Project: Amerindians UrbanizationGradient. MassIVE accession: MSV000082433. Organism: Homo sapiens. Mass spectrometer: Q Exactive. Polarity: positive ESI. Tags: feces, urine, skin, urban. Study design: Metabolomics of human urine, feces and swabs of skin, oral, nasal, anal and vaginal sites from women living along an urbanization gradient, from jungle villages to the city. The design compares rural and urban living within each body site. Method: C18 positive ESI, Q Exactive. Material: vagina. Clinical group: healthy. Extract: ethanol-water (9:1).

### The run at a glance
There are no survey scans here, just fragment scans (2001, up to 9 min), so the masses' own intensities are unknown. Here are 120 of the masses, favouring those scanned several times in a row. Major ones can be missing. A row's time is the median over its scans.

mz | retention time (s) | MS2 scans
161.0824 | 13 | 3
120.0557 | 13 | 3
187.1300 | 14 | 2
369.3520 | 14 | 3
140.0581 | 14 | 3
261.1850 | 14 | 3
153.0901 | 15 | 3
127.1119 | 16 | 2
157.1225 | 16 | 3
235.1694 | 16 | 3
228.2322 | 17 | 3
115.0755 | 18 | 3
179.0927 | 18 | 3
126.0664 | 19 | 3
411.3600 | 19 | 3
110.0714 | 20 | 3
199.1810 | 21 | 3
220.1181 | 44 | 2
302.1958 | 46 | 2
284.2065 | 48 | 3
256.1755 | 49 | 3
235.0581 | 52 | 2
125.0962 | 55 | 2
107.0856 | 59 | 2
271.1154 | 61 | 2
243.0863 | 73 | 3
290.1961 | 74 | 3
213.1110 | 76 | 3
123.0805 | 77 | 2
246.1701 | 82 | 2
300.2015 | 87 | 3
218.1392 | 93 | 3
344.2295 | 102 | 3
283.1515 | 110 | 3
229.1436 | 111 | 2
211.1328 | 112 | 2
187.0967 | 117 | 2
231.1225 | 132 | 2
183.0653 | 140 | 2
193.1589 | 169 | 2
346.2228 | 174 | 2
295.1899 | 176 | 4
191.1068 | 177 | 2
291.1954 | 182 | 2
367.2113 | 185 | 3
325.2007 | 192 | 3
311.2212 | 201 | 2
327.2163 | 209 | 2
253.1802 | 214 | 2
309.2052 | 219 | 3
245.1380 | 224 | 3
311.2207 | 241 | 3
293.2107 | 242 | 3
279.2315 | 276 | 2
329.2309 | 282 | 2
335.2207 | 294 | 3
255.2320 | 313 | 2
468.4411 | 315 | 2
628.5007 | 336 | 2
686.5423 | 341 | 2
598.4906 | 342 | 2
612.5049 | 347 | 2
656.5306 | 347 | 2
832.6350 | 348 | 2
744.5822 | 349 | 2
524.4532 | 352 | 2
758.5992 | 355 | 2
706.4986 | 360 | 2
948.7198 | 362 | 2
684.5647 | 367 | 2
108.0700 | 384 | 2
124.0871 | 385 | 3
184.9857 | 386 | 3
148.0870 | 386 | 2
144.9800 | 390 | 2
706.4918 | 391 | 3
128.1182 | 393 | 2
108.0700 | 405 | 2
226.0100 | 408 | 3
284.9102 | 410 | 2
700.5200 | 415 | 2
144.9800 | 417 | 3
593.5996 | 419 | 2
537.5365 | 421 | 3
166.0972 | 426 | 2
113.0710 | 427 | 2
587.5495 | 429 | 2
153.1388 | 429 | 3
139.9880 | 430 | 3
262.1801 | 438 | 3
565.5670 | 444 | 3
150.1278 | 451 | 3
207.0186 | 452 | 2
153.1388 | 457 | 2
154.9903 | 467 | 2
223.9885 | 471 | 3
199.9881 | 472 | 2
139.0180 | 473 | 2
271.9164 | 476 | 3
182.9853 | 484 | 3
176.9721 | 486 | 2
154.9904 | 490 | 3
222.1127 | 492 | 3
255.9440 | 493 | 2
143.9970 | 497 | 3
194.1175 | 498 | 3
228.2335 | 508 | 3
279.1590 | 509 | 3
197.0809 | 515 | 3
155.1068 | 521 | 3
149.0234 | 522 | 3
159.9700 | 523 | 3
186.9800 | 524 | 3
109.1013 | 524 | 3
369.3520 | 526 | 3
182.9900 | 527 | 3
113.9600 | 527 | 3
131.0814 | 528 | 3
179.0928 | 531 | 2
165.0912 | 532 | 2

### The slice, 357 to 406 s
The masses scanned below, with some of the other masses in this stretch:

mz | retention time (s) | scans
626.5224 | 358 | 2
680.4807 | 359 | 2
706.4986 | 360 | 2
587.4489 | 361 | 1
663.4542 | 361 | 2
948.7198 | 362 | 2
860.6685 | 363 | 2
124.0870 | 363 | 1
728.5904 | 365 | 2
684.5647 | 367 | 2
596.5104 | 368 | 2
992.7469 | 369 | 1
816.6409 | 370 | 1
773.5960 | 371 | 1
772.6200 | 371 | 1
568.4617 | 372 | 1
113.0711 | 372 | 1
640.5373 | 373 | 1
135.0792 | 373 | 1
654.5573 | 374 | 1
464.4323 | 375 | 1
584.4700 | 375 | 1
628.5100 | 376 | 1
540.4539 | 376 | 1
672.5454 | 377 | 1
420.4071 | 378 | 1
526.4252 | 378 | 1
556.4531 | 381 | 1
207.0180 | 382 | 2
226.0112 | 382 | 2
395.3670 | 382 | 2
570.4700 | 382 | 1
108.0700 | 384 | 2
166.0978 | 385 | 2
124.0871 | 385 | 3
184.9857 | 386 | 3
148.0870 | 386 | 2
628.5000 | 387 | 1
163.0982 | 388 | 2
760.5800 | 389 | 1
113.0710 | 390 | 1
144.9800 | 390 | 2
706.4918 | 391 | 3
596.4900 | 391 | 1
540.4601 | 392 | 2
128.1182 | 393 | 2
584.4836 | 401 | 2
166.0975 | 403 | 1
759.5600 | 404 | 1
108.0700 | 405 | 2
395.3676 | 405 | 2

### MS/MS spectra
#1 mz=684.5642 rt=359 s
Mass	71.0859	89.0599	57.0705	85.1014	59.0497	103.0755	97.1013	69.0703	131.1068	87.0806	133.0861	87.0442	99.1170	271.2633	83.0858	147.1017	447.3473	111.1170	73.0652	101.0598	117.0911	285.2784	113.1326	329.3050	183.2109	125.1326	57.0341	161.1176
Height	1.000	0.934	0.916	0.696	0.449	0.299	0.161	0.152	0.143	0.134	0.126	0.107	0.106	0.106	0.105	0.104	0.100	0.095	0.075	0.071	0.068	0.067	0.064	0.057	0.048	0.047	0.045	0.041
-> Likely formula C36H74O10 ([M+NH4]+, ion C36H78NO10+).
Peak assignments:
329.3050 C20H41O3+
285.2784 C18H37O2+
271.2633 C17H35O2+
183.2109 C13H27+
161.1176 C8H17O3+
147.1017 C7H15O3+
131.1068 C7H15O2+
125.1326 C9H17+
117.0911 C6H13O2+
113.1326 C8H17+
111.1170 C8H15+
103.0755 C5H11O2+
101.0598 C5H9O2+
99.1170 C7H15+
97.1013 C7H13+
87.0806 C5H11O+
87.0442 C4H7O2+
85.1014 C6H13+
83.0858 C6H11+
73.0652 C4H9O+
71.0859 C5H11+
69.0703 C5H9+
59.0497 C3H7O+
57.0705 C4H9+
57.0341 C3H5O+
Structure candidates for C36H74O10 [M+NH4]+, most likely first:
CCCCCCCCCCCCCCOCC(C)OCC(C)OCC(C)OCC(C)OCCOCCOCCOCCOCCO: 0.09
CCCCCCCCCCCCOCC(C)OCC(C)OCC(C)OCC(C)OCC(C)OCC(C)OCCOCCOCCO: 0.09
CCCCCCCCCCCCCCCCCCOCCOCCOCCOCCOCCOCCOCCOCCOCCO: 0.05
other: 0.77

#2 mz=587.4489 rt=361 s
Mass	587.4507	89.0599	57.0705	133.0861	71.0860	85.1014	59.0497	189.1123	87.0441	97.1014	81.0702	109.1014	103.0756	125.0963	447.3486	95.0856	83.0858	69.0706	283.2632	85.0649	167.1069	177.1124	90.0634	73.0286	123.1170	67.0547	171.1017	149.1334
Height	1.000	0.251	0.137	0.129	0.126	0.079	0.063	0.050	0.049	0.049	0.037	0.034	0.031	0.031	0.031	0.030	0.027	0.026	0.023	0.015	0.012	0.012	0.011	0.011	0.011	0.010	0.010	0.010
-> Likely formula C31H64O8 ([M+Na]+, ion C31H64NaO8+). This ion alone may not settle the call.
Peak assignments:
587.4507 C31H64NaO8+ precursor
283.2632 C18H35O2+
189.1123 C9H17O4+
167.1069 C10H15O2+
123.1170 C9H15+
109.1014 C8H13+
103.0756 C5H11O2+
97.1014 C7H13+
95.0856 C7H11+
87.0441 C4H7O2+
85.1014 C6H13+
85.0649 C5H9O+
83.0858 C6H11+
81.0702 C6H9+
73.0286 C3H5O2+
71.0860 C5H11+
69.0706 C5H9+
67.0547 C5H7+
59.0497 C3H7O+
57.0705 C4H9+

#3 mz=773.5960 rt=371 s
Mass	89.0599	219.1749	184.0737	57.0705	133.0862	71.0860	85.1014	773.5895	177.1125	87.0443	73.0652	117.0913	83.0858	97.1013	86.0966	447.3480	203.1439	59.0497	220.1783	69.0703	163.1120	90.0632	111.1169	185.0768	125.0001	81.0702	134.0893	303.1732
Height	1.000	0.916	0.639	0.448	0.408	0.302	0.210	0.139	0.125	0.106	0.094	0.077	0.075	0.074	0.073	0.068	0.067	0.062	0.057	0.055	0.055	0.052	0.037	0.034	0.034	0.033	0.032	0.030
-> Small ions: 163.1120 C11H15O+, 133.0862 C6H13O3+, 117.0913 C6H13O2+, 97.1013 C7H13+, 89.0599 C4H9O2+, 87.0443 C4H7O2+, 86.0966 C5H12N+, 85.1014 C6H13+, 83.0858 C6H11+, 73.0652 C4H9O+, 71.0860 C5H11+, 69.0703 C5H9+, 59.0497 C3H7O+, 57.0705 C4H9+.

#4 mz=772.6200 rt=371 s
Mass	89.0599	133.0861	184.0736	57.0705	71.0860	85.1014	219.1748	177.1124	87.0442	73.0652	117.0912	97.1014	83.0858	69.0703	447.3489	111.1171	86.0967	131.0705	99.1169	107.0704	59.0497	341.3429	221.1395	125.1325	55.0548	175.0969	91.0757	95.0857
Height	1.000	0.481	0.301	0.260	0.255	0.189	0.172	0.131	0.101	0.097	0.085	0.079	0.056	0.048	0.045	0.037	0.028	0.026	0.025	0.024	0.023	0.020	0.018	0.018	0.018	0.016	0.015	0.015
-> Small ions: 133.0861 C6H13O3+, 117.0912 C6H13O2+, 97.1014 C7H13+, 89.0599 C4H9O2+, 87.0442 C4H7O2+, 85.1014 C6H13+, 83.0858 C6H11+, 73.0652 C4H9O+, 71.0860 C5H11+, 57.0705 C4H9+.

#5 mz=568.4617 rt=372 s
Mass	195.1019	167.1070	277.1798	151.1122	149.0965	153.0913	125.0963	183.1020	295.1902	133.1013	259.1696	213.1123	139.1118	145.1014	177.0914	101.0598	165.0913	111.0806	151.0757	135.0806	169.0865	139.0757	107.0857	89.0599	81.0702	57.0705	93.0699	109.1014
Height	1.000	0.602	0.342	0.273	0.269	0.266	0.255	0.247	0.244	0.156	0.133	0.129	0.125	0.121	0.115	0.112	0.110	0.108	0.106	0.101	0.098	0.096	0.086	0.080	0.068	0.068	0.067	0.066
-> Small ions: 151.1122 C10H15O+, 149.0965 C10H13O+, 145.1014 C11H13+, 139.1118 C9H15O+, 135.0806 C9H11O+, 133.1013 C10H13+, 111.0806 C7H11O+, 109.1014 C8H13+, 107.0857 C8H11+, 101.0598 C5H9O2+, 93.0699 C7H9+, 89.0599 C4H9O2+, 81.0702 C6H9+, 57.0705 C4H9+.

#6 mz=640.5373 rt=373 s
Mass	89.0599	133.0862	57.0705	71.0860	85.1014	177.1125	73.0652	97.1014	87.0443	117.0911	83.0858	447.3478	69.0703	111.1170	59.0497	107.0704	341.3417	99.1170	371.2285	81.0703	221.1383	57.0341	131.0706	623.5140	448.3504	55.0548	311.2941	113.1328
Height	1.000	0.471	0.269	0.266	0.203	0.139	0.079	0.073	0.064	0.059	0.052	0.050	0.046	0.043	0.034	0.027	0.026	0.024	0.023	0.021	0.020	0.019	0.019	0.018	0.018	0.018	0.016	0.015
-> [M+NH4]+ of C34H70O9; a weak lead is CCCCCCCCCCCCCCCCCCOCCOCCOCCOCCOCCOCCOCCOCCO or something close to it. Likely class: Organooxygen compounds.
Peak assignments:
117.0911 C6H13O2+
111.1170 C8H15+
97.1014 C7H13+
87.0443 C4H7O2+
85.1014 C6H13+
83.0858 C6H11+
73.0652 C4H9O+
71.0860 C5H11+
69.0703 C5H9+
57.0705 C4H9+

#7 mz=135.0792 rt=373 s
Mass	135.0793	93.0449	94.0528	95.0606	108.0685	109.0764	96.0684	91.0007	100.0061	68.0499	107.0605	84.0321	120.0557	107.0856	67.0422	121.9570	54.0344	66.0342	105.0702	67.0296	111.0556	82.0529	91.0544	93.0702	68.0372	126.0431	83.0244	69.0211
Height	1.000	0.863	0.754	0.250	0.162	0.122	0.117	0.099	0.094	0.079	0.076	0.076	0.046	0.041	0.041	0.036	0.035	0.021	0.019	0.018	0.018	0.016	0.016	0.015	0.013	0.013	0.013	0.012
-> Precursor loses HCN to 108.0685. Small ions: 120.0557 C6H6N3+, 107.0605 C6H7N2+, 95.0606 C5H7N2+, 93.0449 C5H5N2+, 68.0499 C4H6N+.

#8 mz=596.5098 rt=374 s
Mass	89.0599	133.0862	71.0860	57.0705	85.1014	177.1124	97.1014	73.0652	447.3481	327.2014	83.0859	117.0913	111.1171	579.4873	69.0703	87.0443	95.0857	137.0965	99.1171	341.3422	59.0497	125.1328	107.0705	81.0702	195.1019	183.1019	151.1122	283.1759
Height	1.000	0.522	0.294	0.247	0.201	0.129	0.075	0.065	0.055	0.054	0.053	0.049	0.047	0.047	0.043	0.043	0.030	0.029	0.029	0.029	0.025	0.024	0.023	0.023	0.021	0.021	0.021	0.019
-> [M+NH4]+ of C32H66O8; a weak lead is CCCCCCCCCCCCCCCCCCOCCOCCOCCOCCOCCOCCOCCO or something close to it.
Peak assignments:
327.2014 C14H31O8+
117.0913 C6H13O2+
111.1171 C8H15+
97.1014 C7H13+
87.0443 C4H7O2+
85.1014 C6H13+
83.0859 C6H11+
73.0652 C4H9O+
71.0860 C5H11+
69.0703 C5H9+
57.0705 C4H9+

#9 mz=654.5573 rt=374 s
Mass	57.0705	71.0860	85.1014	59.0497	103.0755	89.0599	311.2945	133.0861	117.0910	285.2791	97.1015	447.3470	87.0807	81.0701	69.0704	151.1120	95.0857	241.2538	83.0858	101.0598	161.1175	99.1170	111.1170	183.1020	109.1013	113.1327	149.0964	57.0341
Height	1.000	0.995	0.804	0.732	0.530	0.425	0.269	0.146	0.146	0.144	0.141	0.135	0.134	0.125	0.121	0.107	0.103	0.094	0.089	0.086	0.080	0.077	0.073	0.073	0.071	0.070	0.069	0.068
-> Small ions: 161.1175 C8H17O3+, 151.1120 C10H15O+, 149.0964 C10H13O+, 133.0861 C6H13O3+, 117.0910 C6H13O2+, 113.1327 C8H17+, 111.1170 C8H15+, 109.1013 C8H13+, 103.0755 C5H11O2+, 101.0598 C5H9O2+, 99.1170 C7H15+, 97.1015 C7H13+, 95.0857 C7H11+, 89.0599 C4H9O2+, 87.0807 C5H11O+, 85.1014 C6H13+, 83.0858 C6H11+, 81.0701 C6H9+, 71.0860 C5H11+, 69.0704 C5H9+, 59.0497 C3H7O+, 57.0705 C4H9+, 57.0341 C3H5O+.

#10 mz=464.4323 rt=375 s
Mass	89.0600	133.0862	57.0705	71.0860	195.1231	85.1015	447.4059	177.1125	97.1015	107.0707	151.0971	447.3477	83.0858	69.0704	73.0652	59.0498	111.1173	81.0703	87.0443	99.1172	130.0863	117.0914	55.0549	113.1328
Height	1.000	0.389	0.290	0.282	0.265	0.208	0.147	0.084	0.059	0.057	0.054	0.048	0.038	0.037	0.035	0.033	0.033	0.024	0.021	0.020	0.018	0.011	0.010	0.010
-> [M+NH4]+ of C26H54O5; a weak lead is 2-[2-[2-(2-octadecoxyethoxy)ethoxy]ethoxy]ethanol, CCCCCCCCCCCCCCCCCCOCCOCCOCCOCCO or something close to it.
Peak assignments:
447.4059 C26H55O5+ (NH3 lost)
195.1231 C8H19O5+
151.0971 C6H15O4+
107.0707 C4H11O3+
97.1015 C7H13+
85.1015 C6H13+
71.0860 C5H11+
57.0705 C4H9+
Structure candidates for C26H54O5 [M+NH4]+, most likely first:
2-[2-[2-(2-octadecoxyethoxy)ethoxy]ethoxy]ethanol, CCCCCCCCCCCCCCCCCCOCCOCCOCCOCCO: 0.42
other: 0.58

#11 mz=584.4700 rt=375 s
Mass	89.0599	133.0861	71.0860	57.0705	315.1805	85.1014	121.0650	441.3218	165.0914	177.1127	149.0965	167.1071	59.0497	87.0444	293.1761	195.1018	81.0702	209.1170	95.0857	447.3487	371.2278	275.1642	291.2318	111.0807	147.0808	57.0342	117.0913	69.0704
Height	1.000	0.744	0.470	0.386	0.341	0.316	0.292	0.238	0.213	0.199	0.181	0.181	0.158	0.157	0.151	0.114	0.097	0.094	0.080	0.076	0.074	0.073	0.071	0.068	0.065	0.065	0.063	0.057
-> Small ions: 149.0965 C10H13O+, 133.0861 C6H13O3+, 121.0650 C8H9O+, 117.0913 C6H13O2+, 111.0807 C7H11O+, 95.0857 C7H11+, 89.0599 C4H9O2+, 87.0444 C4H7O2+, 85.1014 C6H13+, 81.0702 C6H9+, 71.0860 C5H11+, 69.0704 C5H9+, 59.0497 C3H7O+, 57.0705 C4H9+, 57.0342 C3H5O+.

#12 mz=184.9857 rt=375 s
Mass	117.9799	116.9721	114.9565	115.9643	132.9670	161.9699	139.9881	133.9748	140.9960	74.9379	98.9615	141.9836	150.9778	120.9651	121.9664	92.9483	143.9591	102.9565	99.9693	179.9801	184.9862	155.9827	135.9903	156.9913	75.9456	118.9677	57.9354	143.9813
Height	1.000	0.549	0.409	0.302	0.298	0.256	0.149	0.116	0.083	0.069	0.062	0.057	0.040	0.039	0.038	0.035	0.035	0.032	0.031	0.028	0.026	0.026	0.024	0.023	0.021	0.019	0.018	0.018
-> Reads as inorganic or metal-containing ion.

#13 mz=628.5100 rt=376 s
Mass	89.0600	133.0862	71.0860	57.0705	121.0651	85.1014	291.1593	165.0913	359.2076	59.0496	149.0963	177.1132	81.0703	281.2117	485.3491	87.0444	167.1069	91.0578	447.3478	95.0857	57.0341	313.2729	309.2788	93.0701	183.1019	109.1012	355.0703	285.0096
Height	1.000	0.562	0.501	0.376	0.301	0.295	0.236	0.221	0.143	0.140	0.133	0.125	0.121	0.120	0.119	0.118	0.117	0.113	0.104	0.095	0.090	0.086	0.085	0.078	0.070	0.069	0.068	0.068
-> Small ions: 149.0963 C10H13O+, 133.0862 C6H13O3+, 121.0651 C8H9O+, 109.1012 C8H13+, 95.0857 C7H11+, 93.0701 C7H9+, 89.0600 C4H9O2+, 87.0444 C4H7O2+, 85.1014 C6H13+, 81.0703 C6H9+, 71.0860 C5H11+, 59.0496 C3H7O+, 57.0705 C4H9+, 57.0341 C3H5O+.

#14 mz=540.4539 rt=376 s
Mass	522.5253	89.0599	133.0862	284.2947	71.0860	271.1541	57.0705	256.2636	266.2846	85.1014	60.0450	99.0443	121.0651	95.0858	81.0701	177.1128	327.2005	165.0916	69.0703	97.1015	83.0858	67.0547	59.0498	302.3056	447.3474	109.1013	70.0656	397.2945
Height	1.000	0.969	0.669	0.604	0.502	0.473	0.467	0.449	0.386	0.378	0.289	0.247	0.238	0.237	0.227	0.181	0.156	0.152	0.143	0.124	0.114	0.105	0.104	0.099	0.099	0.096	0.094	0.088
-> Small ions: 133.0862 C6H13O3+, 121.0651 C8H9O+, 109.1013 C8H13+, 99.0443 C5H7O2+, 97.1015 C7H13+, 95.0858 C7H11+, 89.0599 C4H9O2+, 85.1014 C6H13+, 83.0858 C6H11+, 81.0701 C6H9+, 71.0860 C5H11+, 70.0656 C4H8N+, 69.0703 C5H9+, 67.0547 C5H7+, 60.0450 C2H6NO+, 59.0498 C3H7O+, 57.0705 C4H9+.

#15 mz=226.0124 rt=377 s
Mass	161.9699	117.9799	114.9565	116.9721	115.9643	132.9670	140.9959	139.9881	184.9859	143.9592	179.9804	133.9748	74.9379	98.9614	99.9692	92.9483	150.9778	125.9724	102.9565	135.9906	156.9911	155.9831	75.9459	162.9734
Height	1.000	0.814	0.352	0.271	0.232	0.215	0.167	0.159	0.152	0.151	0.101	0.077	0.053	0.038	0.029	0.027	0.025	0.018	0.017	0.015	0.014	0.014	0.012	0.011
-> Reads as inorganic or metal-containing ion.

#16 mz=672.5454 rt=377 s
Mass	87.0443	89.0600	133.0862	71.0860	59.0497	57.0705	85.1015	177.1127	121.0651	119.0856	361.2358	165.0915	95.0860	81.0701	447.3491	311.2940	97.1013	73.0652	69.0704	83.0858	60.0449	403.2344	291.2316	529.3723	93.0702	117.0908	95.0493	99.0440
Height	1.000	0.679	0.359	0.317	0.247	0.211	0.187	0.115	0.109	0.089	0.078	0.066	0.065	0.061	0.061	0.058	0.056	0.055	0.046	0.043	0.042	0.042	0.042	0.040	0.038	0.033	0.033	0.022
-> [M+NH4]+ of C38H70O8; a weak lead is CCCCCCCCCCCCCCCCCCc1ccc(OCCOCCOCCOCCOCCOCCOCCO)cc1 or something close to it.
Peak assignments:
529.3723 C29H53O8+
403.2344 C20H35O8+
311.2940 C20H39O2+
291.2316 C19H31O2+
165.0915 C10H13O2+
121.0651 C8H9O+
119.0856 C9H11+
97.1013 C7H13+
95.0860 C7H11+
87.0443 C4H7O2+
85.1015 C6H13+
83.0858 C6H11+
81.0701 C6H9+
73.0652 C4H9O+
71.0860 C5H11+
69.0704 C5H9+
59.0497 C3H7O+
57.0705 C4H9+
Structure candidates for C38H70O8 [M+NH4]+, most likely first:
CCCCCCCCCCCCCCCCCCc1ccc(OCCOCCOCCOCCOCCOCCOCCO)cc1: 0.26
CCCCCCCCCOCCOCCOCCOCCOCCOCCOCCOc1ccc(CCCCCCCCC)cc1 (in silico): 0.05
other: 0.69

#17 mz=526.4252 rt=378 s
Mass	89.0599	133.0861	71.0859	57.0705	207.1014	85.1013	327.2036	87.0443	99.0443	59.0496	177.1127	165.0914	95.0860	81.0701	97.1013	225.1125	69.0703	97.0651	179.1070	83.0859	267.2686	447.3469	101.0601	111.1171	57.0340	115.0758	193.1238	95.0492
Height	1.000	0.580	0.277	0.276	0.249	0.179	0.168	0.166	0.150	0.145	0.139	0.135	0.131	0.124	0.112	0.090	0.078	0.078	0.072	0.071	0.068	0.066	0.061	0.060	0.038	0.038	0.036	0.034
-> Small ions: 133.0861 C6H13O3+, 111.1171 C8H15+, 101.0601 C5H9O2+, 99.0443 C5H7O2+, 97.1013 C7H13+, 97.0651 C6H9O+, 95.0860 C7H11+, 89.0599 C4H9O2+, 87.0443 C4H7O2+, 85.1013 C6H13+, 83.0859 C6H11+, 81.0701 C6H9+, 71.0859 C5H11+, 69.0703 C5H9+, 59.0496 C3H7O+, 57.0705 C4H9+.

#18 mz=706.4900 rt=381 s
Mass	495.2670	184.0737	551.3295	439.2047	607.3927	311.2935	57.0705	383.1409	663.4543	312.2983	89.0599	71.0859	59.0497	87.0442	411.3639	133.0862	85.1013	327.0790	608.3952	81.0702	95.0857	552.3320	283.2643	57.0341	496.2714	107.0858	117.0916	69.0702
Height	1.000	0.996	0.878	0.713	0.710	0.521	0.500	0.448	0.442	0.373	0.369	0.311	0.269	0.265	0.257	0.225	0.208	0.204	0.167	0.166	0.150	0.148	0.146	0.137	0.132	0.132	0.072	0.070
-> Small ions: 133.0862 C6H13O3+, 117.0916 C6H13O2+, 107.0858 C8H11+, 95.0857 C7H11+, 89.0599 C4H9O2+, 87.0442 C4H7O2+, 85.1013 C6H13+, 81.0702 C6H9+, 71.0859 C5H11+, 69.0702 C5H9+, 59.0497 C3H7O+, 57.0705 C4H9+, 57.0341 C3H5O+.

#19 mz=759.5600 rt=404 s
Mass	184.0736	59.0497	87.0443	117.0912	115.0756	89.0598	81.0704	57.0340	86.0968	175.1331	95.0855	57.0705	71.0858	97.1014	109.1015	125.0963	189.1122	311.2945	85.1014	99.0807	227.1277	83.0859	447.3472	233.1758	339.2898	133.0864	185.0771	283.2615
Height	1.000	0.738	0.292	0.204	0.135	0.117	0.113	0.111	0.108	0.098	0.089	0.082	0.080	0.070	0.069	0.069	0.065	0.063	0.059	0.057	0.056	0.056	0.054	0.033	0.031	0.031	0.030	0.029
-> Small ions: 117.0912 C6H13O2+, 115.0756 C6H11O2+, 109.1015 C8H13+, 99.0807 C6H11O+, 97.1014 C7H13+, 95.0855 C7H11+, 89.0598 C4H9O2+, 87.0443 C4H7O2+, 86.0968 C5H12N+, 85.1014 C6H13+, 83.0859 C6H11+, 81.0704 C6H9+, 71.0858 C5H11+, 59.0497 C3H7O+, 57.0705 C4H9+, 57.0340 C3H5O+.

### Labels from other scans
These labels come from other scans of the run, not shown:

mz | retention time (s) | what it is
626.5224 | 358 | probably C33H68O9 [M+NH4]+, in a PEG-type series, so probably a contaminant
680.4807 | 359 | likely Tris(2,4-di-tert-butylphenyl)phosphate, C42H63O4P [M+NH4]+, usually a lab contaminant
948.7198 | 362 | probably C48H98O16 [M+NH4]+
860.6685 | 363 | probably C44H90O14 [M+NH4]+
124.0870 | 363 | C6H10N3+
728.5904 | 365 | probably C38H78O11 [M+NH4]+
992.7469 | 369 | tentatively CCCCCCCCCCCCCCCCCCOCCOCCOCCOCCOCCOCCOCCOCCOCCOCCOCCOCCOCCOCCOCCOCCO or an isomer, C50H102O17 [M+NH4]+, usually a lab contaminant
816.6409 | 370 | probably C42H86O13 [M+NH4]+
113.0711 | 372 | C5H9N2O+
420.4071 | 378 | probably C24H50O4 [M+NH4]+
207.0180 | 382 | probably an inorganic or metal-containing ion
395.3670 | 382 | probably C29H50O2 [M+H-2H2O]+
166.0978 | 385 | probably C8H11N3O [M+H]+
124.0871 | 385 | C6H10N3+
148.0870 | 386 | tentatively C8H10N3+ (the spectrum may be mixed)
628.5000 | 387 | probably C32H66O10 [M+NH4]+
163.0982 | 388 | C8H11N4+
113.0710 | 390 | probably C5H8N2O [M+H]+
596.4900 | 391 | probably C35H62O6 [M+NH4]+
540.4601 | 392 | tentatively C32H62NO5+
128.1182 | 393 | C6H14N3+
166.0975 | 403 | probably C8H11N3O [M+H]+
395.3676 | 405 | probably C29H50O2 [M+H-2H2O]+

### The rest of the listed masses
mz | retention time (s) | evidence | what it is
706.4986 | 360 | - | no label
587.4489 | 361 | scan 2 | probably C31H64O8 [M+Na]+
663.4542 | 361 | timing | probably [M+H]+ of the molecule that gives 680.4807 (likely Tris(2,4-di-tert-butylphenyl)phosphate), usually a lab contaminant
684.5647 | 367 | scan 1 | probably C36H74O10 [M+NH4]+
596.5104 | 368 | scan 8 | tentatively CCCCCCCCCCCCCCCCCCOCCOCCOCCOCCOCCOCCOCCO or an isomer, C32H66O8 [M+NH4]+, usually a lab contaminant
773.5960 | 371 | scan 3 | no label
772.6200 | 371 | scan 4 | no label
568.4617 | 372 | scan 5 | no label
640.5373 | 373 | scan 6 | tentatively CCCCCCCCCCCCCCCCCCOCCOCCOCCOCCOCCOCCOCCOCCO or an isomer, C34H70O9 [M+NH4]+, usually a lab contaminant
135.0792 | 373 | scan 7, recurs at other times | no label (perhaps background, or a peak's tail)
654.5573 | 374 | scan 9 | no label
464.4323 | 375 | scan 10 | tentatively 2-[2-[2-(2-octadecoxyethoxy)ethoxy]ethoxy]ethanol or an isomer, C26H54O5 [M+NH4]+, usually a lab contaminant
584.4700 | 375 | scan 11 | no label
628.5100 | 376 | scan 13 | no label
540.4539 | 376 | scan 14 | no label
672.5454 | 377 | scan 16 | tentatively CCCCCCCCCCCCCCCCCCc1ccc(OCCOCCOCCOCCOCCOCCOCCO)cc1 or an isomer, C38H70O8 [M+NH4]+, usually a lab contaminant
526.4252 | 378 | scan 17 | no label
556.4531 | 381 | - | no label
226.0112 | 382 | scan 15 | probably an inorganic or metal-containing ion
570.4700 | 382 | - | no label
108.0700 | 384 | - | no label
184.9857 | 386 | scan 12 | probably an inorganic or metal-containing ion
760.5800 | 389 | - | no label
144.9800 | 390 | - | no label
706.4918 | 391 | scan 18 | no label
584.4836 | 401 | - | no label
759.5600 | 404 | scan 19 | no label
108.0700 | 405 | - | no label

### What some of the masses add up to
- At 359 s, 2 masses probably come from one molecule, likely Tris(2,4-di-tert-butylphenyl)phosphate (C42H63O4P), usually a lab contaminant: 680.4807 [M+NH4]+ and 663.4542 [M+H]+.